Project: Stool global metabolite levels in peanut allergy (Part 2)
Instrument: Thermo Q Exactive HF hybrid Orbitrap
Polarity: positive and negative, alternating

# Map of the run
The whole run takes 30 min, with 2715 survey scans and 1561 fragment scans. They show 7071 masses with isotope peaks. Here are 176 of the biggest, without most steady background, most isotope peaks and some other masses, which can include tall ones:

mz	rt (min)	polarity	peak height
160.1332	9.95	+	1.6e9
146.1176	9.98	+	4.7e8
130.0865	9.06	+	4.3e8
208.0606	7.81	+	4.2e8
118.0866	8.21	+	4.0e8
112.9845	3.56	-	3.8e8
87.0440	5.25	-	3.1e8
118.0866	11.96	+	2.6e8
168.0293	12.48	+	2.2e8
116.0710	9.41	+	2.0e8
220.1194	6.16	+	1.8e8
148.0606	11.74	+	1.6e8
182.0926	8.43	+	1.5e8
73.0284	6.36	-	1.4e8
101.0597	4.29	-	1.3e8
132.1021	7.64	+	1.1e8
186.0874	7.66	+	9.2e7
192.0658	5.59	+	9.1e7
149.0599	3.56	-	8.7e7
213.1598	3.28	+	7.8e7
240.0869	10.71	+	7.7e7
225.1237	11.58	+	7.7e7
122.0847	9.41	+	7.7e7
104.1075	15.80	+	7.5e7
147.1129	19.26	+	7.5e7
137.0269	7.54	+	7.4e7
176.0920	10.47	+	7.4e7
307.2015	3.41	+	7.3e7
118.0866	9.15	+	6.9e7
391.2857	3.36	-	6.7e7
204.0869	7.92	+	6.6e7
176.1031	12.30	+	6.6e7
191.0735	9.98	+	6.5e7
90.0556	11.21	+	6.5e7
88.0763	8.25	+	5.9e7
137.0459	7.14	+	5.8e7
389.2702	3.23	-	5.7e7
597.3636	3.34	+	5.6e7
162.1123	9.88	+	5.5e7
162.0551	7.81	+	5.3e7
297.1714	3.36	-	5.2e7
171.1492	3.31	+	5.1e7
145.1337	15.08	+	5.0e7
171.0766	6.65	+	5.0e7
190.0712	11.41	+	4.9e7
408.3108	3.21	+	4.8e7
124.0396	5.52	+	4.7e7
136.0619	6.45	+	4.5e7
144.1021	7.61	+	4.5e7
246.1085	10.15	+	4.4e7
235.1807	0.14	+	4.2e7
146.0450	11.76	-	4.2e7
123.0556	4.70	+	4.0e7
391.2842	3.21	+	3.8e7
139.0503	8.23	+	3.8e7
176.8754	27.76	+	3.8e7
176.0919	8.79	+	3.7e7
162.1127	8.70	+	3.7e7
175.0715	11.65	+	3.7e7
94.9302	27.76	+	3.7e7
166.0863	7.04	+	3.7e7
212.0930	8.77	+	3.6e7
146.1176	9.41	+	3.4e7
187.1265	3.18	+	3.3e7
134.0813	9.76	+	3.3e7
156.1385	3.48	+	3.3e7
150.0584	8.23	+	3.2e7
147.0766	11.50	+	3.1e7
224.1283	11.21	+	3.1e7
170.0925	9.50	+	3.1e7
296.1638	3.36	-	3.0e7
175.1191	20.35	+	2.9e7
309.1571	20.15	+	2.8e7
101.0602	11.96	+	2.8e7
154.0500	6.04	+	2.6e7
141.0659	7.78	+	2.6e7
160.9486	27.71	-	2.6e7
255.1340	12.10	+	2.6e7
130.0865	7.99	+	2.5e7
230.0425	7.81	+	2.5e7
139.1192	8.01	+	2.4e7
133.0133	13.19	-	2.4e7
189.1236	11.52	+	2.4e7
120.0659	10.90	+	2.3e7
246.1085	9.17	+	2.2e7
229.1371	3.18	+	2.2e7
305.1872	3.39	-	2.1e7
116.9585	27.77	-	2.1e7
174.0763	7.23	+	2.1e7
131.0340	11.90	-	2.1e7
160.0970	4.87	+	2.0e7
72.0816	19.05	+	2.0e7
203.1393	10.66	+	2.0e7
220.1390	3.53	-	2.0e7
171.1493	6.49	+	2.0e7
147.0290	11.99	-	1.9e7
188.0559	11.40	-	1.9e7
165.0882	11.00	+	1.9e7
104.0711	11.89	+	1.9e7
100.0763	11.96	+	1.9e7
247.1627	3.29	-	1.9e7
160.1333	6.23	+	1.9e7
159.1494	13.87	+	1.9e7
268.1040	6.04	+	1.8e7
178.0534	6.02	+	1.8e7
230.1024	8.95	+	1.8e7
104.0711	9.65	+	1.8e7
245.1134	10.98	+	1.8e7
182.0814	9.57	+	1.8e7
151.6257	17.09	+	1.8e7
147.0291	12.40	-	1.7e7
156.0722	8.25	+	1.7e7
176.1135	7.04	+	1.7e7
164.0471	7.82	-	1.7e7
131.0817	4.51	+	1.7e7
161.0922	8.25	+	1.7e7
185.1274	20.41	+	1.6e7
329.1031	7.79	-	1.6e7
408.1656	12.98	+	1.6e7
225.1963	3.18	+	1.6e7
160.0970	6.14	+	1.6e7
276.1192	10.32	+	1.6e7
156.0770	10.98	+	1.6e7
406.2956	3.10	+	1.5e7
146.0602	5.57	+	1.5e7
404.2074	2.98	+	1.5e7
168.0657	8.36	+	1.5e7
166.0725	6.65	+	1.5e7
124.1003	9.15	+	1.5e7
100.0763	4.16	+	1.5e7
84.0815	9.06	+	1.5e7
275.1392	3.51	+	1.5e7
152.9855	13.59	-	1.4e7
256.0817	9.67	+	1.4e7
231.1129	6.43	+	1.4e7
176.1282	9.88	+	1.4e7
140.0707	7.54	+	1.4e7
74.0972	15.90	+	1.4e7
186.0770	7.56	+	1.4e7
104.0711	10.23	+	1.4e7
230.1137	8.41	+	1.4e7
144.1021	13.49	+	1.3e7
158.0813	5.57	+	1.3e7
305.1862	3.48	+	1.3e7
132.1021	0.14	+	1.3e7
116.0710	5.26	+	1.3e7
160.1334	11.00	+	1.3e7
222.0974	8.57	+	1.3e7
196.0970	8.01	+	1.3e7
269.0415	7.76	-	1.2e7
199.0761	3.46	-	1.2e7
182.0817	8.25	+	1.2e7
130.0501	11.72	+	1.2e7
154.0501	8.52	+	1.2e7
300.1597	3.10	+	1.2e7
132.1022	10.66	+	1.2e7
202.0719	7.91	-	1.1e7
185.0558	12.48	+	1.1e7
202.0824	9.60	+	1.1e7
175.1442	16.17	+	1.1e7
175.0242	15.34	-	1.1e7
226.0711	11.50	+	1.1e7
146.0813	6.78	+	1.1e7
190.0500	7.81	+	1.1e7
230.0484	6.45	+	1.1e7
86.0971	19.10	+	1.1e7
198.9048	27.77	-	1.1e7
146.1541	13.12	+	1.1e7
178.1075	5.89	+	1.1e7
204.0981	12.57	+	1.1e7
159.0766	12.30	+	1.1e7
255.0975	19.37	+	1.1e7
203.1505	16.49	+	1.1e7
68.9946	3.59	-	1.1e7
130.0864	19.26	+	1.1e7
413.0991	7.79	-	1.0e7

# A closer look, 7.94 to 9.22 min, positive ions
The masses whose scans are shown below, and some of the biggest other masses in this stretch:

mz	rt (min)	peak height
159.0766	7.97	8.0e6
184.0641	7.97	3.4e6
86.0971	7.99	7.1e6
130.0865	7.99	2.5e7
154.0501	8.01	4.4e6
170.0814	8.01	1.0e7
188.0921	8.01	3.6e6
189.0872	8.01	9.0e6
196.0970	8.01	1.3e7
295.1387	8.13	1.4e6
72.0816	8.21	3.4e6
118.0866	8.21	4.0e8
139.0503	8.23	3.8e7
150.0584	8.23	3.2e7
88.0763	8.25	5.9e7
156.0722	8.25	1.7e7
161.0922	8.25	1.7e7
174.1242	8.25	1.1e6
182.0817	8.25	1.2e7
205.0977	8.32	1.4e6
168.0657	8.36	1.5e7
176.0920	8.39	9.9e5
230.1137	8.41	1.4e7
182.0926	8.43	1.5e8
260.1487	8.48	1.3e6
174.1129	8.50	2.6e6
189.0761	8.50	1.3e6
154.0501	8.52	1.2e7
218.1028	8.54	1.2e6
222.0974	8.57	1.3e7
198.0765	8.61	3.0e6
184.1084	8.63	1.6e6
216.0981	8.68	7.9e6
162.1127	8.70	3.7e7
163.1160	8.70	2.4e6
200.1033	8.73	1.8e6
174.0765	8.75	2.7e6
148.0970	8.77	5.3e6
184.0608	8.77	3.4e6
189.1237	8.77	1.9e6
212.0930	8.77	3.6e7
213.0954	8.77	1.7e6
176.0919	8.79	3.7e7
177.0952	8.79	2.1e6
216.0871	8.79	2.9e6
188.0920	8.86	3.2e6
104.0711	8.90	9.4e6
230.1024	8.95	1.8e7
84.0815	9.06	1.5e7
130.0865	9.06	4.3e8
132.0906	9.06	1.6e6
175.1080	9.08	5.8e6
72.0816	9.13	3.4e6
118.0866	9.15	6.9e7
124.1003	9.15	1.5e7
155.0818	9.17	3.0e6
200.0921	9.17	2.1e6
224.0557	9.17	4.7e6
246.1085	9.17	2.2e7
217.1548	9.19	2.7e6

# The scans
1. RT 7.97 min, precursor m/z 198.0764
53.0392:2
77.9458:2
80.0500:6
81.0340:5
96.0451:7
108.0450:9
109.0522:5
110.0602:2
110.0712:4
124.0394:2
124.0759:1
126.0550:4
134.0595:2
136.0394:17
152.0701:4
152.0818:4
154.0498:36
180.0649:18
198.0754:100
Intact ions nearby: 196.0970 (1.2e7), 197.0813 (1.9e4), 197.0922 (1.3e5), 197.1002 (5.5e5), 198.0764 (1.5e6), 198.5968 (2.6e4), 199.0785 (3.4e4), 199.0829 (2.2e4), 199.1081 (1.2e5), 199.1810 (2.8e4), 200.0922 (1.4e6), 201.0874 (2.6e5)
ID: Composition C9H12NO4+; not identified further.
Peaks: 198.0754: C9H12NO4+ (precursor); 154.0498: C7H8NO3+ loss of C2H4O; 152.0701: C8H10NO2+ loss of CH2O2; 136.0394: C7H6NO2+ loss of C2H6O2; 134.0595: C8H8NO+ loss of CH2O2 + H2O; 126.0550: C6H8NO2+ loss of C3H4O2; 124.0759: C7H10NO+ loss of C2H2O3; 124.0394: C6H6NO2+ loss of C3H6O2; 110.0602: C6H8NO+ loss of C3H4O3; 109.0522: C6H7NO+•; 108.0450: C6H6NO+ loss of C3H6O3; 96.0451: C5H6NO+; 81.0340: C5H5O+; 80.0500: C5H6N+; 53.0392: C4H5+

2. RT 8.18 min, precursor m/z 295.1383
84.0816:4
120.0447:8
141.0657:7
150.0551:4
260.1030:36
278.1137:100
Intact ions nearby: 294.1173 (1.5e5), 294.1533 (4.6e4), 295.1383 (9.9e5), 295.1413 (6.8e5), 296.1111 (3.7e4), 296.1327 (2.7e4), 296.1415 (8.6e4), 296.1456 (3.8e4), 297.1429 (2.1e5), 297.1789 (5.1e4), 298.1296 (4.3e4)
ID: Ion C13H19N4O4+, likely [M+NH4]+ of C13H15N3O4; structure open.
Peaks: 278.1137: C13H16N3O4+ loss of NH3; 260.1030: C13H14N3O3+ loss of H2O + NH3; 150.0551: C8H8NO2+; 141.0657: C6H9N2O2+; 120.0447: C7H6NO+; 84.0816: C5H10N+

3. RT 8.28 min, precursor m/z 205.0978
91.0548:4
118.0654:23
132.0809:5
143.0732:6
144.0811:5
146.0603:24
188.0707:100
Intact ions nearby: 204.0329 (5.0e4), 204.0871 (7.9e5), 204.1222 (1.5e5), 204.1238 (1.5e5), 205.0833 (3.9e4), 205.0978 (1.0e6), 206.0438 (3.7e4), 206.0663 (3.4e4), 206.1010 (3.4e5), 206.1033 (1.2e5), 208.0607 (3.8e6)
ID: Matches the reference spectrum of Tryptophan. Formula C11H12N2O2, ion [M+H]+, structure NC(Cc1c[nH]c2ccccc12)C(=O)O. Alternative with the same formula: O=C(O)CNCc1c[nH]c2ccccc12. Class: Organoheterocyclic compounds > Indoles and derivatives.
Peaks: 188.0707: C11H10NO2+ loss of NH3; 146.0603: C9H8NO+ loss of C2H5NO; 144.0811: C10H10N+ loss of CH3NO2; 132.0809: C9H10N+ loss of C2H3NO2; 118.0654: C8H8N+ loss of C3H5NO2; 91.0548: C7H7+

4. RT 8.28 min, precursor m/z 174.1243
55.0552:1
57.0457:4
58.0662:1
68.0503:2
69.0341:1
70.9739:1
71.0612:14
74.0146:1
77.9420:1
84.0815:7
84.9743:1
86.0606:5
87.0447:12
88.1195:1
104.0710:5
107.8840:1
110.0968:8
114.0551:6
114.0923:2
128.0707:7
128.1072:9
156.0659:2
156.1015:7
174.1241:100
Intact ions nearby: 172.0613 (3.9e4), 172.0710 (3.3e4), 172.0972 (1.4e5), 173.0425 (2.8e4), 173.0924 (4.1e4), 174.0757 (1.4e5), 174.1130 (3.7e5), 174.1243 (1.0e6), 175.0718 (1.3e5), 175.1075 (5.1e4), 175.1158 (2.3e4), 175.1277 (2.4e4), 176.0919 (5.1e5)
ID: Tentative composition C7H16N3O2+.
Peaks: 174.1241: C7H16N3O2+ (precursor); 128.0707: C6H10NO2+ loss of CH6N2; 114.0923: C6H12NO+ loss of CH4N2O; 114.0551: C5H8NO2+ loss of C2H8N2; 104.0710: C4H10NO2+ loss of C3H6N2; 87.0447: C4H7O2+ loss of C3H9N3; 86.0606: C4H8NO+ loss of C3H8N2O; 84.0815: C5H10N+ loss of C2H6N2O2; 71.0612: C3H7N2+; 69.0341: C4H5O+; 68.0503: C4H6N+; 58.0662: C3H8N+; 57.0457: C2H5N2+; 55.0552: C4H7+

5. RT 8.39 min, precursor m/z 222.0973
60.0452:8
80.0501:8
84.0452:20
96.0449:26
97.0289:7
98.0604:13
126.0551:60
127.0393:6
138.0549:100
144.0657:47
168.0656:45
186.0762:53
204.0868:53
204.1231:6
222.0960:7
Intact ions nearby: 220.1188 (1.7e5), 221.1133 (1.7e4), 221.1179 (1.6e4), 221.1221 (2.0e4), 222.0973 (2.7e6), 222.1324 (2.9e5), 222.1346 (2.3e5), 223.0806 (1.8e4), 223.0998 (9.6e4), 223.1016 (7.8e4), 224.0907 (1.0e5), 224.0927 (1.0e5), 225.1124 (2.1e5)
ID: Neutral formula C8H15NO6 ([M+H]+); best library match N-acetylglucosamine, SMILES CC(=O)NC1C(O)OC(CO)C(O)C1O. Alternative with the same formula: N-Acetyl-D-Mannosamine (CC(=O)NC(C=O)C(O)C(O)C(O)CO). Compound class: Organic oxygen compounds / Organooxygen compounds.
Peaks: 222.0960: C8H16NO6+ (precursor); 204.0868: C8H14NO5+ loss of H2O; 186.0762: C8H12NO4+ loss of 2 H2O; 168.0656: C8H10NO3+ loss of 3 H2O; 144.0657: C6H10NO3+ loss of C2H6O3; 138.0549: C7H8NO2+; 127.0393: C6H7O3+; 126.0551: C6H8NO2+; 98.0604: C5H8NO+; 97.0289: C5H5O2+; 96.0449: C5H6NO+; 84.0452: C4H6NO+; 80.0501: C5H6N+; 60.0452: C2H6NO+

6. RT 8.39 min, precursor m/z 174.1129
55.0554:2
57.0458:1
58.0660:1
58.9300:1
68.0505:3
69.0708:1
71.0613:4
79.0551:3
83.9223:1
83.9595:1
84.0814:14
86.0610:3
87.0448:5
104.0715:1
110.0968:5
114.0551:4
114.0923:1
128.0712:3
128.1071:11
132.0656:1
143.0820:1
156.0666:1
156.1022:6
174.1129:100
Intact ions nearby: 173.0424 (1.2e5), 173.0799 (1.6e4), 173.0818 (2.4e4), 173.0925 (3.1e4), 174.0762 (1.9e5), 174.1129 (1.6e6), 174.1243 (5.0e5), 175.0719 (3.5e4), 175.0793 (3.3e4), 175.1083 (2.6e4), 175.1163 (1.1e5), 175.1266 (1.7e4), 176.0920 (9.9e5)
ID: Ion C8H16NO3+, likely [M+H]+ of C8H15NO3; structure open.
Peaks: 174.1129: C8H16NO3+ (precursor); 156.1022: C8H14NO2+ loss of H2O; 132.0656: C5H10NO3+ loss of C3H6; 128.1071: C7H14NO+ loss of CH2O2; 128.0712: C6H10NO2+ loss of C2H6O; 114.0923: C6H12NO+ loss of C2H4O2; 114.0551: C5H8NO2+ loss of C3H8O; 110.0968: C7H12N+ loss of CH2O2 + H2O; 104.0715: C4H10NO2+ loss of C4H6O; 87.0448: C4H7O2+ loss of C4H9NO; 86.0610: C4H8NO+ loss of C4H8O2; 84.0814: C5H10N+ loss of C3H6O3; 79.0551: C6H7+; 69.0708: C5H9+; 68.0505: C4H6N+; 58.0660: C3H8N+

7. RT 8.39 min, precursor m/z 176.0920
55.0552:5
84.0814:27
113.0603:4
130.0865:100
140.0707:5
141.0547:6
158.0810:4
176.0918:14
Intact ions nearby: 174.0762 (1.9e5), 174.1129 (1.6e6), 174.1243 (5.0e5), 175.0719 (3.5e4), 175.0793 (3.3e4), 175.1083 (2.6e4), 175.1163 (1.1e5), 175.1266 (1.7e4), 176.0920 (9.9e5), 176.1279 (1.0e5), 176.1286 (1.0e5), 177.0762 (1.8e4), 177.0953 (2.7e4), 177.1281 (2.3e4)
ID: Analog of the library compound (CC(NC(C(=O)O)C(C)O)C(=O)O); mass difference -15.9949, -O. So [M+H]+ of C7H13NO4. Reads as one oxygen fewer (a deoxy form). The scaffold is a hypothesis.
Peaks: 176.0918: C7H14NO4+ (precursor); 158.0810: C7H12NO3+ loss of H2O; 140.0707: C7H10NO2+ loss of 2 H2O; 130.0865: C6H12NO2+ loss of CH2O2; 84.0814: C5H10N+ loss of C2H4O4

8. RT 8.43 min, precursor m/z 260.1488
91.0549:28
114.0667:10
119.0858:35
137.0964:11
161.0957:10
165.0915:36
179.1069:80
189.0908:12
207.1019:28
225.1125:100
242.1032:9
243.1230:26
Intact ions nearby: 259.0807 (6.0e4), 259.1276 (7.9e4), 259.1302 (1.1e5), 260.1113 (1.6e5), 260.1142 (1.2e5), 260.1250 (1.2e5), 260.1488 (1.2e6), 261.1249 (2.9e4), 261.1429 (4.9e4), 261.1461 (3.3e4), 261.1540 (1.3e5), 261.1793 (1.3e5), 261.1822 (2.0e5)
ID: Ion C12H22NO5+, likely [M+NH4]+ of C12H18O5; structure open.
Peaks: 243.1230: C12H19O5+ loss of NH3; 225.1125: C12H17O4+ loss of H2O + NH3; 207.1019: C12H15O3+ loss of 2 H2O + NH3; 189.0908: C12H13O2+; 179.1069: C11H15O2+; 165.0915: C10H13O2+; 161.0957: C11H13O+; 137.0964: C9H13O+; 119.0858: C9H11+; 91.0549: C7H7+

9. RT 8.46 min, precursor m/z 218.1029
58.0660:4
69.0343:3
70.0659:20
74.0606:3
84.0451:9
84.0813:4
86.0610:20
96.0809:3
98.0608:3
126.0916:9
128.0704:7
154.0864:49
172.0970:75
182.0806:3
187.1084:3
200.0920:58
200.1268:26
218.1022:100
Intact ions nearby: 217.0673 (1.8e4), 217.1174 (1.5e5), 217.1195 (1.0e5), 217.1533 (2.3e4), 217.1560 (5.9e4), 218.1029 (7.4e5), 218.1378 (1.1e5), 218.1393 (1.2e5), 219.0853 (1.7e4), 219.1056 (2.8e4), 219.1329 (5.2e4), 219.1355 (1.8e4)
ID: Ion C9H16NO5+, likely [M+H]+ of C9H15NO5; structure open. Likely class: Carboxylic acids and derivatives.
Peaks: 218.1022: C9H16NO5+ (precursor); 200.0920: C9H14NO4+ loss of H2O; 182.0806: C9H12NO3+ loss of 2 H2O; 172.0970: C8H14NO3+ loss of CH2O2; 154.0864: C8H12NO2+ loss of CH2O2 + H2O; 128.0704: C6H10NO2+ loss of C3H6O3; 126.0916: C7H12NO+ loss of C2H4O4; 98.0608: C5H8NO+; 96.0809: C6H10N+; 86.0610: C4H8NO+; 84.0813: C5H10N+; 84.0451: C4H6NO+; 74.0606: C3H8NO+; 70.0659: C4H8N+; 69.0343: C4H5O+; 58.0660: C3H8N+

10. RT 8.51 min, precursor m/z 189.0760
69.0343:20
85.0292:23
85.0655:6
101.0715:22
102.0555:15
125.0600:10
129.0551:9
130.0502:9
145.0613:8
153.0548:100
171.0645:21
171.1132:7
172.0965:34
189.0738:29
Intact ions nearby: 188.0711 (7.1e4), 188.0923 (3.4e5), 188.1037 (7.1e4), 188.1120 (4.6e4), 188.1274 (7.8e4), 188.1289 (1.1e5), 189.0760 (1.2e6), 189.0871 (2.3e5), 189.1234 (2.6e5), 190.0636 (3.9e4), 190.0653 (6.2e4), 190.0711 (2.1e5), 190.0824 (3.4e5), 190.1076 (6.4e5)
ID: Neutral losses: H2O to 171.0645, 2 H2O to 153.0548. Low-mass fragments fit 145.0613 C5H9N2O3+, 130.0502 C5H8NO3+, 129.0551 C6H9O3+, 125.0600 C7H9O2+, 85.0655 C5H9O+, 85.0292 C4H5O2+, 69.0343 C4H5O+.

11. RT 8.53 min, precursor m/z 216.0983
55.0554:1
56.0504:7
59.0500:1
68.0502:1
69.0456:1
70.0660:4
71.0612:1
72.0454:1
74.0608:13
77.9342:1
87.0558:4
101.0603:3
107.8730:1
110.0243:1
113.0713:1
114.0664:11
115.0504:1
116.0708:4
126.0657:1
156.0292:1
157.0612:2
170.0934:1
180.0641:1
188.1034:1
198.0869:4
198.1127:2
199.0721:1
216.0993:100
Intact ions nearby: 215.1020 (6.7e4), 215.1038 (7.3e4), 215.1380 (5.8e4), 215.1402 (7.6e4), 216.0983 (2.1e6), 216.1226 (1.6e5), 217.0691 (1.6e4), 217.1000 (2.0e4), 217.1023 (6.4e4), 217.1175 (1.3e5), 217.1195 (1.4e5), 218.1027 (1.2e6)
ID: Tentative composition C8H14N3O4+.
Peaks: 216.0993: C8H14N3O4+ (precursor); 199.0721: C8H11N2O4+ loss of NH3; 198.0869: C8H12N3O3+ loss of H2O; 188.1034: C7H14N3O3+ loss of CO; 170.0934: C7H12N3O2+ loss of CH2O2; 157.0612: C6H9N2O3+ loss of C2H5NO; 156.0292: C6H6NO4+ loss of C2H8N2; 126.0657: C5H8N3O+ loss of C3H6O3; 115.0504: C4H7N2O2+; 114.0664: C4H8N3O+; 113.0713: C5H9N2O+; 110.0243: C5H4NO2+; 101.0603: C5H9O2+; 87.0558: C3H7N2O+; 74.0608: C3H8NO+; 72.0454: C3H6NO+; 71.0612: C3H7N2+; 70.0660: C4H8N+; 69.0456: C3H5N2+; 68.0502: C4H6N+; 59.0500: C3H7O+; 56.0504: C3H6N+

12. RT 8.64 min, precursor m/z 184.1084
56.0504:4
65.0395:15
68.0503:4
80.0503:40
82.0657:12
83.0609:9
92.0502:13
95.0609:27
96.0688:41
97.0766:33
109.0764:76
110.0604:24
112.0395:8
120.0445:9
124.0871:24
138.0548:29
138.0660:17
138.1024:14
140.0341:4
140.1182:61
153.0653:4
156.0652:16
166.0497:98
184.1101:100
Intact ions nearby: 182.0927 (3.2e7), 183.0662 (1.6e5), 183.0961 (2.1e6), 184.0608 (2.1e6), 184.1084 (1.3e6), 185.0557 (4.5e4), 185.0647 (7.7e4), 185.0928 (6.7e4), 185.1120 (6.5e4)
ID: Ion C8H14N3O2+, likely [M+H]+ of C8H13N3O2; structure open. Likely class: Carboxylic acids and derivatives. The spectrum may be mixed.
Structure candidates for C8H13N3O2 [M+H]+, most likely first: 2-(methylamino)-3-(3-methylimidazol-4-yl)propanoic acid, CNC(Cc1cncn1C)C(=O)O (in silico), p=0.09; 2-amino-4-(3-methylimidazol-4-yl)butanoic acid, Cn1cncc1CCC(N)C(=O)O, p=0.06; Cn1cnc(CCNC(=O)CO)c1 (in silico), p=0.03; other, p=0.82
Peaks: 184.1101: C8H14N3O2+ (precursor); 153.0653: C7H9N2O2+ loss of CH5N; 140.1182: C7H14N3+ loss of CO2; 138.1024: C7H12N3+ loss of CH2O2; 138.0660: C6H8N3O+ loss of C2H6O; 138.0548: C7H8NO2+ loss of CH6N2; 124.0871: C6H10N3+ loss of C2H4O2; 120.0445: C7H6NO+; 112.0395: C5H6NO2+ loss of C3H8N2; 110.0604: C6H8NO+ loss of C2H6N2O; 109.0764: C6H9N2+ loss of C2H5NO2; 97.0766: C5H9N2+ loss of C3H5NO2; 95.0609: C5H7N2+ loss of C3H7NO2; 92.0502: C6H6N+ loss of C2H8N2O2; 83.0609: C4H7N2+; 82.0657: C5H8N+; 80.0503: C5H6N+; 68.0503: C4H6N+; 65.0395: C5H5+; 56.0504: C3H6N+

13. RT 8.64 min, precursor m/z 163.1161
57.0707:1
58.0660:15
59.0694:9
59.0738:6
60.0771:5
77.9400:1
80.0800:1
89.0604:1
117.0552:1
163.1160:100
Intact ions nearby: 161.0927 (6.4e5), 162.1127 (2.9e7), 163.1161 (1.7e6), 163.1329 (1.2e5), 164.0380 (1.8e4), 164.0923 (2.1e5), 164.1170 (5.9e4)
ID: Composition C7H16NO3+; not identified further. The selected precursor is its M+1 isotope peak.

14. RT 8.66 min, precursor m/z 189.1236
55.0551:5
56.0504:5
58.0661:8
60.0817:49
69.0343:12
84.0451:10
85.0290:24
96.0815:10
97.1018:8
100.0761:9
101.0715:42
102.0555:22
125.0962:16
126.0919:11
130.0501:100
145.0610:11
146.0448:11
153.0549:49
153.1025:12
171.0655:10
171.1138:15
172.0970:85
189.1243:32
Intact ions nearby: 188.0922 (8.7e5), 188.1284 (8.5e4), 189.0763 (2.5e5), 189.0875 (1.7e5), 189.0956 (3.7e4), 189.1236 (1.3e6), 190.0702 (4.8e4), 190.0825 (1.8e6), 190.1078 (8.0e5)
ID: Ion C8H17N2O3+, likely [M+H]+ of C8H16N2O3; structure open.
Structure candidates for C8H16N2O3 [M+H]+, most likely first: CC(C)NC(=O)CCC(N)C(=O)O, p=0.06; 4-amino-2-(butanoylamino)butanoic acid, CCCC(=O)NC(CCN)C(=O)O (in silico), p=0.05; other, p=0.89
Peaks: 189.1243: C8H17N2O3+ (precursor); 172.0970: C8H14NO3+ loss of NH3; 171.1138: C8H15N2O2+ loss of H2O; 153.1025: C8H13N2O+ loss of 2 H2O; 145.0610: C5H9N2O3+ loss of C3H8; 130.0501: C5H8NO3+ loss of C3H9N; 126.0919: C7H12NO+ loss of CH5NO2; 102.0555: C4H8NO2+ loss of C4H9NO; 101.0715: C4H9N2O+ loss of C4H8O2; 100.0761: C5H10NO+ loss of C3H7NO2; 97.1018: C7H13+ loss of CH4N2O3; 96.0815: C6H10N+ loss of C2H7NO3; 85.0290: C4H5O2+; 84.0451: C4H6NO+; 69.0343: C4H5O+; 60.0817: C3H10N+; 58.0661: C3H8N+; 56.0504: C3H6N+; 55.0551: C4H7+

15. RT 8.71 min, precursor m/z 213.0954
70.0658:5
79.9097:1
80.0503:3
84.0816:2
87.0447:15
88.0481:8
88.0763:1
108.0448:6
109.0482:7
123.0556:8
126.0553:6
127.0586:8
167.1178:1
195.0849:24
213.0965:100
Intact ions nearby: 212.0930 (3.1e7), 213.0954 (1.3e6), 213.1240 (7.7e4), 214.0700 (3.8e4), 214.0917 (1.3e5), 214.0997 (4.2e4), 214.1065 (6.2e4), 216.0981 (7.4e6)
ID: Neutral losses: H2O to 195.0849. Low-mass fragments fit 87.0447 C4H7O2+.

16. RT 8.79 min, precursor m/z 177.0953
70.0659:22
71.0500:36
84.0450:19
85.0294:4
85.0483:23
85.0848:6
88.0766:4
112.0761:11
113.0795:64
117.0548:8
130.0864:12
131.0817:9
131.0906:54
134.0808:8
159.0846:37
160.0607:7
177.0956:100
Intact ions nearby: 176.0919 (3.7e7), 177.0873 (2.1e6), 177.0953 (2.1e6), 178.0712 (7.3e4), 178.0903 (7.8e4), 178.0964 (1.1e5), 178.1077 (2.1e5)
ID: Composition C7H14NO4+; not identified further. The selected precursor is its M+1 isotope peak. The spectrum may be mixed.

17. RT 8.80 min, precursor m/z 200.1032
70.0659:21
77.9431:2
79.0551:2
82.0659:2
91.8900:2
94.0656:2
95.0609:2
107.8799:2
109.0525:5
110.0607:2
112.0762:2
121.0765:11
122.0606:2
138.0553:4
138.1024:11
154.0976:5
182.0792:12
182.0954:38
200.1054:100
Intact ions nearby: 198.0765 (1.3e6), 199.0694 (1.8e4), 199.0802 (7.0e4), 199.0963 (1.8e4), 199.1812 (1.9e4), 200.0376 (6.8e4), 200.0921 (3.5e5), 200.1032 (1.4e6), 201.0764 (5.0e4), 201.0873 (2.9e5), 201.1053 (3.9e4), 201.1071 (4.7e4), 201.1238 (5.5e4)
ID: Neutral losses: CH2O2 to 154.0976. Low-mass fragments fit 154.0976 C7H12N3O+, 138.1024 C7H12N3+, 138.0553 C7H8NO2+, 122.0606 C7H8NO+, 121.0765 C7H9N2+, 112.0762 C6H10NO+, 110.0607 C6H8NO+, 94.0656 C6H8N+, 82.0659 C5H8N+, 70.0659 C4H8N+. Commonly read as 70.0659 (proline immonium), though other structures fit.

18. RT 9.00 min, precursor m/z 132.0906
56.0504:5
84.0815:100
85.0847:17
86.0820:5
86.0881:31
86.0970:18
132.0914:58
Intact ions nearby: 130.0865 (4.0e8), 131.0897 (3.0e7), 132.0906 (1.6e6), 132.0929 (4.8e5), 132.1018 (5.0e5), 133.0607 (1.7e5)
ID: Low-mass fragments fit 86.0970 C5H12N+, 84.0815 C5H10N+. Commonly read as 86.0970 (leucine or isoleucine immonium), 84.0815 (lysine or pipecolate immonium), though other structures fit.

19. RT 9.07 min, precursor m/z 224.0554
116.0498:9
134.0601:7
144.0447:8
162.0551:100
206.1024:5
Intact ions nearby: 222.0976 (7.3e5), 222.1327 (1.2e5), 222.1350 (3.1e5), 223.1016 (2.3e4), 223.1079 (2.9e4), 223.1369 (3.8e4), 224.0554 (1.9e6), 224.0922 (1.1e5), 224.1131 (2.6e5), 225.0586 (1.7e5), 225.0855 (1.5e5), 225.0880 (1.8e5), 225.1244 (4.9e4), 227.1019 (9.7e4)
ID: Ion C10H10NO5+, likely [M+H]+ of C10H9NO5; structure open.
Structure candidates for C10H9NO5 [M+H]+, most likely first: 2,3-dihydro-3,5-dihydroxy-2-oxo-3-indoleacetic acid, O=C(O)CC1(O)C(=O)Nc2ccc(O)cc21, p=0.45; other, p=0.55
Peaks: 162.0551: C9H8NO2+ loss of CH2O3; 144.0447: C9H6NO+ loss of CH4O4; 134.0601: C8H8NO+ loss of C2H2O4; 116.0498: C8H6N+

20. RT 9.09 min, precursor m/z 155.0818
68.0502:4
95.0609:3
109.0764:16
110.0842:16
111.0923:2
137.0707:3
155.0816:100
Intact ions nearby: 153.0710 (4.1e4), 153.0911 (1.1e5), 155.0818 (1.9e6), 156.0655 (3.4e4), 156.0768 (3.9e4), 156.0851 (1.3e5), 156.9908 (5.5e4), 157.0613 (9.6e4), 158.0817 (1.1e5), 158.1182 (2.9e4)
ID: Composition C7H11N2O2+; not identified further.
Structure candidates for C7H10N2O2 [M+H]+, most likely first: 2-(3,5-dimethylimidazol-4-yl)acetic acid, Cc1ncn(C)c1CC(=O)O, p=0.09; 2-(2,3-dimethylimidazol-4-yl)acetic acid, Cc1ncc(CC(=O)O)n1C, p=0.03; other, p=0.88
Peaks: 155.0816: C7H11N2O2+ (precursor); 137.0707: C7H9N2O+ loss of H2O; 111.0923: C6H11N2+ loss of CO2; 109.0764: C6H9N2+ loss of CH2O2; 95.0609: C5H7N2+ loss of C2H4O2; 68.0502: C4H6N+ loss of C3H5NO2

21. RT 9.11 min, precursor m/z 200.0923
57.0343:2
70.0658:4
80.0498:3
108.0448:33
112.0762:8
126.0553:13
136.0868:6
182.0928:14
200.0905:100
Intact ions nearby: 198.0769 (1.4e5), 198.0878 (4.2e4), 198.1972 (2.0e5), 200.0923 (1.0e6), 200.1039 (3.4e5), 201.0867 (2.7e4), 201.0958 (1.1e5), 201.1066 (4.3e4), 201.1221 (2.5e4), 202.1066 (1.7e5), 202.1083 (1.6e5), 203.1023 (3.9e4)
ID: Low-mass fragments fit 136.0868 C7H10N3+, 126.0553 C6H8NO2+, 112.0762 C6H10NO+, 108.0448 C6H6NO+, 80.0498 C5H6N+, 70.0658 C4H8N+, 57.0343 C3H5O+.

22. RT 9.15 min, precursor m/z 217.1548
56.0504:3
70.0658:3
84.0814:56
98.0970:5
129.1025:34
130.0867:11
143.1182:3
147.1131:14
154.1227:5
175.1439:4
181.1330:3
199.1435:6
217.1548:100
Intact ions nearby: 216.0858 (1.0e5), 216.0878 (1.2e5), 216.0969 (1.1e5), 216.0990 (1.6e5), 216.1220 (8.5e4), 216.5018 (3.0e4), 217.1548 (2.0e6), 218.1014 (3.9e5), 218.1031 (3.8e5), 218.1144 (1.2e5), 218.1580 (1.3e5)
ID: Lys-C4:0, C10H20N2O3, [M+H]+, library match (level 2). SMILES CCCC(=O)NC(CCCCN)C(=O)O The spectrum does not separate it from C4:0 N-Acyl Lysine (CCCC(=O)NCCCCC(N)C(=O)O).
Peaks: 217.1548: C10H21N2O3+ (precursor); 199.1435: C10H19N2O2+ loss of H2O; 181.1330: C10H17N2O+ loss of 2 H2O; 154.1227: C9H16NO+ loss of CH5NO2; 147.1131: C6H15N2O2+ loss of C4H6O; 130.0867: C6H12NO2+ loss of C4H9NO; 129.1025: C6H13N2O+ loss of C4H8O2; 84.0814: C5H10N+; 56.0504: C3H6N+

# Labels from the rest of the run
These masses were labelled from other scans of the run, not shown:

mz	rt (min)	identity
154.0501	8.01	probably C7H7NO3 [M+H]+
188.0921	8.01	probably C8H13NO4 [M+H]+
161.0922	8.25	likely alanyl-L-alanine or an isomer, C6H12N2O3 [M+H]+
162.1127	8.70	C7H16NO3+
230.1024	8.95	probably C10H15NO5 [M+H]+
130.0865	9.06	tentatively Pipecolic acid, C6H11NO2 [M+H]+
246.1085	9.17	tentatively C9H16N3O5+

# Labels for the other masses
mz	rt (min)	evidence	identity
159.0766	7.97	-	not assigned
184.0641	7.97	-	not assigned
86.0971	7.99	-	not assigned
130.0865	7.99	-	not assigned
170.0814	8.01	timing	probably [M+H-H2O]+ of the molecule that gives 188.0921 (C8H13NO4)
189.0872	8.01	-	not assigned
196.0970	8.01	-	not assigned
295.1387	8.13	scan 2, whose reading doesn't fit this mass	not assigned
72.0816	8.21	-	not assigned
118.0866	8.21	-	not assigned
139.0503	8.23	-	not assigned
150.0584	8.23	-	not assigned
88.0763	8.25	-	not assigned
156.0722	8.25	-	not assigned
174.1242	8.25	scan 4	tentatively C7H16N3O2+
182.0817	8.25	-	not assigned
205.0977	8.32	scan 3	putatively Tryptophan or an isomer, C11H12N2O2 [M+H]+
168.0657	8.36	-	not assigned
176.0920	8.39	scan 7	probably C7H13NO4 [M+H]+
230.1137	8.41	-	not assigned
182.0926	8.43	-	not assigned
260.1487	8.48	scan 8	probably C12H18O5 [M+NH4]+
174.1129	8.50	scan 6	probably C8H15NO3 [M+H]+
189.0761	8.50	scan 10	not assigned
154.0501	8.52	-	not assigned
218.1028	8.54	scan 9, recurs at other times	probably C9H15NO5 [M+H]+ (perhaps background, or a peak's tail)
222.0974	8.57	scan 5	putatively N-acetylglucosamine or an isomer, C8H15NO6 [M+H]+
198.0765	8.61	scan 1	C9H12NO4+
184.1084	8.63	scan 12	probably C8H13N3O2 [M+H]+ (the spectrum may be mixed)
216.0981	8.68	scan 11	tentatively C8H14N3O4+
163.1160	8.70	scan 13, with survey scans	probably an isotope peak of 162.1127
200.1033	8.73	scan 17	not assigned
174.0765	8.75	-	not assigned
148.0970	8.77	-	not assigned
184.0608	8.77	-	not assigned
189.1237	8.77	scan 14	probably C8H16N2O3 [M+H]+
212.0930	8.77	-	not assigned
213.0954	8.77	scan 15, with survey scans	probably an isotope peak of 212.0930
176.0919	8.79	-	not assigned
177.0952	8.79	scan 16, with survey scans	probably an isotope peak of 176.0919
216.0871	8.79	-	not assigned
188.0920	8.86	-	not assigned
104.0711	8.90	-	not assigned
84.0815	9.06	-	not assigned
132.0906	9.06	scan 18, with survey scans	probably an isotope peak of 130.0865
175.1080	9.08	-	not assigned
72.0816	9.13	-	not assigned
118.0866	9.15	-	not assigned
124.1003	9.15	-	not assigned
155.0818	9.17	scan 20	C7H11N2O2+
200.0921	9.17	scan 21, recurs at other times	not assigned (perhaps background, or a peak's tail)
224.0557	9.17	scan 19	probably C10H9NO5 [M+H]+
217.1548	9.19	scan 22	putatively Lys-C4:0 or an isomer, C10H20N2O3 [M+H]+

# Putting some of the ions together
- At 8.01 min, 2 masses probably come from one molecule, C8H13NO4: 188.0921 [M+H]+ and 170.0814 [M+H-H2O]+.